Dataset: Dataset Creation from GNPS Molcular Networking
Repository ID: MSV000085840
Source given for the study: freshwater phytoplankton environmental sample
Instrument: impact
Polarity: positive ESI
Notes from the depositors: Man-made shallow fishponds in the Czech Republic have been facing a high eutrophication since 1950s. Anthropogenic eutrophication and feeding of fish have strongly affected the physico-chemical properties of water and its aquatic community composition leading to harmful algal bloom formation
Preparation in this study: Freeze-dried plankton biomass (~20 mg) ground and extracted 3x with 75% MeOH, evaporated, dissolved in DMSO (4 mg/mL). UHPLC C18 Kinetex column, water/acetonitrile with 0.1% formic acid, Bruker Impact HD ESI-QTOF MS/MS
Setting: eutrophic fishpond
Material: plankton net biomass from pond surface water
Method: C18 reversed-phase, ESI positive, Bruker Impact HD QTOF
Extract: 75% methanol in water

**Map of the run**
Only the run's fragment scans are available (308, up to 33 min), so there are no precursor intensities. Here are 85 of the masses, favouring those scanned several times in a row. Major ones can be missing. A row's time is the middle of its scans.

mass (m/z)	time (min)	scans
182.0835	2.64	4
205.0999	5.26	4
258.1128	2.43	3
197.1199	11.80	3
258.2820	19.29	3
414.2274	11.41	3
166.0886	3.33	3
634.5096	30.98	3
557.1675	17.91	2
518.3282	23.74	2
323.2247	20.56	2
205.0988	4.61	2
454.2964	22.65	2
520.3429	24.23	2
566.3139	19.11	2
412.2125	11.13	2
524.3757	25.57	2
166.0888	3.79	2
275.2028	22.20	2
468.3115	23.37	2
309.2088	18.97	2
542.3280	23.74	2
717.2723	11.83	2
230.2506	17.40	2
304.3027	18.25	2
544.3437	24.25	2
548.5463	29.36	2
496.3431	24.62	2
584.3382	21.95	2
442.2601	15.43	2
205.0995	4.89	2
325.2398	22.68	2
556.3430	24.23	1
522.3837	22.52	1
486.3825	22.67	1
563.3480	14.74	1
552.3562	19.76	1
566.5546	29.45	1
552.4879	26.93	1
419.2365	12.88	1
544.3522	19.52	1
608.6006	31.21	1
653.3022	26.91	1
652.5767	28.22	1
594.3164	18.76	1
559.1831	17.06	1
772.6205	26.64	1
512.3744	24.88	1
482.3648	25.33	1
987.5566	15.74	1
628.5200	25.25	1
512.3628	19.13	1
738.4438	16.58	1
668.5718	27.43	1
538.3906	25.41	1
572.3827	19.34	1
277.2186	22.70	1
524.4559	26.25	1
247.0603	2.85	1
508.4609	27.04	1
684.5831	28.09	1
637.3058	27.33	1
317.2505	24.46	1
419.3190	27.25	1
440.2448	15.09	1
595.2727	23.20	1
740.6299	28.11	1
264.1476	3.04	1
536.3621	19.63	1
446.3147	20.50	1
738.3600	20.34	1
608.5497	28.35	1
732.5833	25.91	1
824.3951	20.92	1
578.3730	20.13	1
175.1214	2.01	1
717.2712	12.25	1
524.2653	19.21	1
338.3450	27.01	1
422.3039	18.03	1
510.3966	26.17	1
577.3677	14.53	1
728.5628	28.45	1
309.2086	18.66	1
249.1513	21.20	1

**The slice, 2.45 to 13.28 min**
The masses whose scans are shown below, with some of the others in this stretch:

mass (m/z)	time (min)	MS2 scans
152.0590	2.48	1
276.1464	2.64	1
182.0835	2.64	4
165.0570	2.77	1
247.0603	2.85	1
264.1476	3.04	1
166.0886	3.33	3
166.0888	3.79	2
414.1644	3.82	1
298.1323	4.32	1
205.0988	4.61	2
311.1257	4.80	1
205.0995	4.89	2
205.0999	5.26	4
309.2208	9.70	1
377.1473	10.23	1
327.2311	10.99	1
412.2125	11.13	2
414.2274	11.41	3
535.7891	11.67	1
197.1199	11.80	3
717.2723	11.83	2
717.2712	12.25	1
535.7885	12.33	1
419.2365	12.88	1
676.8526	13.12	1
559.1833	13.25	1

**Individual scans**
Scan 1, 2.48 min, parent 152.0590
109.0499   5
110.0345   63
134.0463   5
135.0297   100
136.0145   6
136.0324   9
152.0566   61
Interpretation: Unknown.

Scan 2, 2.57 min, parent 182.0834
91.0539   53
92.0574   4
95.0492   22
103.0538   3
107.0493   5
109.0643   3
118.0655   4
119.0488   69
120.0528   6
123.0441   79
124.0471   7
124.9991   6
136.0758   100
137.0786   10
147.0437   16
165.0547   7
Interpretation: C9H11NO3, seen as [M+H]+; assigned to Tyrosine, NC(Cc1ccc(O)cc1)C(=O)O.
Candidates for C9H11NO3 [M+H]+, with the chance of each: 90% Tyrosine, NC(Cc1ccc(O)cc1)C(=O)O; 10% other
Fragment ions: 91.0539: C7H7+ benzyl/tropylium; 95.0492: C6H7O+ (C3H5NO2 lost); 107.0493: C7H7O+ hydroxybenzyl; 118.0655: C8H8N+ (CH2O2 + H2O lost); 119.0488: C8H7O+ (CH5NO2 lost); 123.0441: C7H7O2+ (C2H5NO lost); 136.0758: C8H10NO+ tyrosine immonium; 147.0437: C9H7O2+ (H2O + NH3 lost); 165.0547: C9H9O3+ (NH3 lost)

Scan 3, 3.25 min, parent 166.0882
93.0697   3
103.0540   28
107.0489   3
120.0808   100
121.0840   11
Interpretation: [M+H]+, C9H11NO2, NC(Cc1ccccc1)C(=O)O, Phenylalanine [level 2].
Fragment ions: 93.0697: C7H9+ (C2H3NO2 lost); 103.0540: C8H7+ (CH5NO2 lost); 107.0489: C7H7O+ (C2H5NO lost); 120.0808: C8H10N+ (CH2O2 lost)

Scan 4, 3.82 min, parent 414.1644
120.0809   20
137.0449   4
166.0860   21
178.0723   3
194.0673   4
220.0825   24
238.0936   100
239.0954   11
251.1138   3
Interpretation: Formula candidates: C16H32NO7S2+, score 0.11. Small ions: 120.0809 C8H10N+. Possible markers: 120.0809 (phenylalanine immonium).

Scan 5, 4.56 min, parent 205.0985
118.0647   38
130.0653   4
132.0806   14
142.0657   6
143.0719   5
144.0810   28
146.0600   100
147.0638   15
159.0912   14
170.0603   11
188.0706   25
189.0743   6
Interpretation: Tryptophan, C11H12N2O2, [M+H]+, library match (level 2). SMILES NC(Cc1c[nH]c2ccccc12)C(=O)O.
Fragment ions: 118.0647: C8H8N+ (C3H5NO2 lost); 130.0653: C9H8N+ indolylmethyl (quinolinium); 132.0806: C9H10N+ (C2H3NO2 lost); 142.0657: C10H8N+ (CH5NO2 lost); 144.0810: C10H10N+ (CH3NO2 lost); 146.0600: C9H8NO+ (C2H5NO lost); 159.0912: C10H11N2+ tryptophan immonium; 170.0603: C11H8NO+ (H2O + NH3 lost); 188.0706: C11H10NO2+ (NH3 lost)

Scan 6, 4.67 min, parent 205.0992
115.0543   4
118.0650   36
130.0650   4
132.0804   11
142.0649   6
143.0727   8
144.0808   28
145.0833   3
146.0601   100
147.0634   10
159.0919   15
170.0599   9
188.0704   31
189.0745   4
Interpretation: Tryptophan, C11H12N2O2, [M+H]+, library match (level 2). SMILES NC(Cc1c[nH]c2ccccc12)C(=O)O.
Fragment ions: 118.0650: C8H8N+ (C3H5NO2 lost); 130.0650: C9H8N+ indolylmethyl (quinolinium); 132.0804: C9H10N+ (C2H3NO2 lost); 142.0649: C10H8N+ (CH5NO2 lost); 144.0808: C10H10N+ (CH3NO2 lost); 146.0601: C9H8NO+ (C2H5NO lost); 159.0919: C10H11N2+ tryptophan immonium; 170.0599: C11H8NO+ (H2O + NH3 lost); 188.0704: C11H10NO2+ (NH3 lost)

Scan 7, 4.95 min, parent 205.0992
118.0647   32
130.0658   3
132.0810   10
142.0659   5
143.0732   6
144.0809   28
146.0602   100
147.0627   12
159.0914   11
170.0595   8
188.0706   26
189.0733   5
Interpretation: Neutral formula C11H12N2O2 ([M+H]+); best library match Tryptophan, SMILES NC(Cc1c[nH]c2ccccc12)C(=O)O.
Fragment ions: 118.0647: C8H8N+ (C3H5NO2 lost); 130.0658: C9H8N+ indolylmethyl (quinolinium); 132.0810: C9H10N+ (C2H3NO2 lost); 142.0659: C10H8N+ (CH5NO2 lost); 144.0809: C10H10N+ (CH3NO2 lost); 146.0602: C9H8NO+ (C2H5NO lost); 159.0914: C10H11N2+ tryptophan immonium; 170.0595: C11H8NO+ (H2O + NH3 lost); 188.0706: C11H10NO2+ (NH3 lost)

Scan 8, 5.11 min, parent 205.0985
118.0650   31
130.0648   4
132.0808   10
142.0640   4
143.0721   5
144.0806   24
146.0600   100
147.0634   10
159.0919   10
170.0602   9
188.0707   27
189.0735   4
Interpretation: C11H12N2O2, seen as [M+H]+. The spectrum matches Tryptophan, NC(Cc1c[nH]c2ccccc12)C(=O)O (MSI level 2).
Fragment ions: 118.0650: C8H8N+ (C3H5NO2 lost); 130.0648: C9H8N+ indolylmethyl (quinolinium); 132.0808: C9H10N+ (C2H3NO2 lost); 144.0806: C10H10N+ (CH3NO2 lost); 146.0600: C9H8NO+ (C2H5NO lost); 159.0919: C10H11N2+ tryptophan immonium; 170.0602: C11H8NO+ (H2O + NH3 lost); 188.0707: C11H10NO2+ (NH3 lost)

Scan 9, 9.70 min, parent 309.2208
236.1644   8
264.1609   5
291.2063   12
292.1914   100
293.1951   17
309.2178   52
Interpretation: Best ion formula, uncertain: C17H29N2O3+.
Fragment ions: 236.1644: C14H22NO2+ (C3H7NO lost); 291.2063: C17H27N2O2+ (H2O lost); 292.1914: C17H26NO3+ (NH3 lost); 309.2178: C17H29N2O3+ precursor

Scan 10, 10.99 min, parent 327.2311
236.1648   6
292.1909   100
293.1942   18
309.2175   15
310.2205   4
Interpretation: Formula candidates: C17H31N2O4+, score 0.66. Top candidate: [M+H]+ of C17H30N2O4. Under C17H31N2O4+: assigned product ions: 309.2175 C17H29N2O3+, 292.1909 C17H26NO3+, 236.1648 C14H22NO2+. Neutral losses: H2O to 309.2175, H2O + NH3 to 292.1909.

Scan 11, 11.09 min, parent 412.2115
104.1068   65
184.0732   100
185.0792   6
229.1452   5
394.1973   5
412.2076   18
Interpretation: C17H35NO8P+; most likely C17H34NO8P as [M+H]+. No structure assigned.
Fragment ions: 104.1068: C5H14NO+; 184.0732: C5H15NO4P+; 412.2076: C17H35NO8P+ precursor

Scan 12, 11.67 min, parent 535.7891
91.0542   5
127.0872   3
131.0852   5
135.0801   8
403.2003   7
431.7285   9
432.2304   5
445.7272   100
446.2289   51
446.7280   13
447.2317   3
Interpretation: Small ions: 135.0801 C9H11O+, 131.0852 C10H11+, 91.0542 C7H7+.

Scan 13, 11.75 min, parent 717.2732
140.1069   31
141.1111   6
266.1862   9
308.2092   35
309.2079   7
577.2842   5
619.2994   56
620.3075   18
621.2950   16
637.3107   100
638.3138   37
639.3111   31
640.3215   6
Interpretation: Neutral losses: SO3 to 637.3107. Small ions: 140.1069 C8H14NO+.

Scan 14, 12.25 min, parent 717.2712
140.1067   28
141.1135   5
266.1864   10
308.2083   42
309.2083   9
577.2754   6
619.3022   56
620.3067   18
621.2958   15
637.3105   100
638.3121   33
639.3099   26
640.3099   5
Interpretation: Neutral losses: SO3 to 637.3105. Small ions: 141.1135 C6H13N4+, 140.1067 C8H14NO+.

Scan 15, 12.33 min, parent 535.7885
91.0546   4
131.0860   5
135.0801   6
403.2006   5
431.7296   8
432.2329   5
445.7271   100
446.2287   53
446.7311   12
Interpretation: Small ions: 135.0801 C9H11O+, 131.0860 C10H11+.

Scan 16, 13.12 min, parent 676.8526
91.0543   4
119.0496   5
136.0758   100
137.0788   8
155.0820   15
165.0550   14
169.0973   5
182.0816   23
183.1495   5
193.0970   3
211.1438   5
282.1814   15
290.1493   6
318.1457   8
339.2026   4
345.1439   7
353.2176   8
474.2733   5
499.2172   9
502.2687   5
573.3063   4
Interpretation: Small ions: 169.0973 C8H13N2O2+, 155.0820 C7H11N2O2+, 136.0758 C8H10NO+. Possible markers: 136.0758 (tyrosine immonium).

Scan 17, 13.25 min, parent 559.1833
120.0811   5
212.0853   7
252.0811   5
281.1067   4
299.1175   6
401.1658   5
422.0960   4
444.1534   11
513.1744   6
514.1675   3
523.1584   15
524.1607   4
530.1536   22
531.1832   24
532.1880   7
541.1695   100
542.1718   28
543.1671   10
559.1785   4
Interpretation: Neutral losses: H2O to 541.1695, CO to 531.1832, 2 H2O to 523.1584.

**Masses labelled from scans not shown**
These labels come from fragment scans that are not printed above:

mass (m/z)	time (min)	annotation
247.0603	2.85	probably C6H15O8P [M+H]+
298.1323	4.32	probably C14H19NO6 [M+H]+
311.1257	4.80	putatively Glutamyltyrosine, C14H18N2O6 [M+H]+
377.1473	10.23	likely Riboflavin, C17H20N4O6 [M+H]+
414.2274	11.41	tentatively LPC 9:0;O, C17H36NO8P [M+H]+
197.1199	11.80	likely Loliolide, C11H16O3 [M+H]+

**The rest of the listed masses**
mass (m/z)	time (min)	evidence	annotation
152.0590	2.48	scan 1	unknown
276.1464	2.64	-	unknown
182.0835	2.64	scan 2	Tyrosine, C9H11NO3 [M+H]+
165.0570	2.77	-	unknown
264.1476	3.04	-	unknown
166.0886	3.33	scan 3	putatively Phenylalanine, C9H11NO2 [M+H]+
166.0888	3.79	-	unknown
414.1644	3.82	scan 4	unknown
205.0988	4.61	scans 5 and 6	putatively Tryptophan, C11H12N2O2 [M+H]+
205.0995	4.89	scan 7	putatively Tryptophan, C11H12N2O2 [M+H]+
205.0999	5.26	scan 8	putatively Tryptophan, C11H12N2O2 [M+H]+
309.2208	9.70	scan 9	tentatively C17H29N2O3+
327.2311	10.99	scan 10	unknown
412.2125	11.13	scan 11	probably C17H34NO8P [M+H]+
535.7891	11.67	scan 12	unknown
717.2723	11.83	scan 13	unknown
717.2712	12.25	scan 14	unknown
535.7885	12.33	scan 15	unknown
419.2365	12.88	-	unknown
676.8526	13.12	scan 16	unknown
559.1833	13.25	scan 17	unknown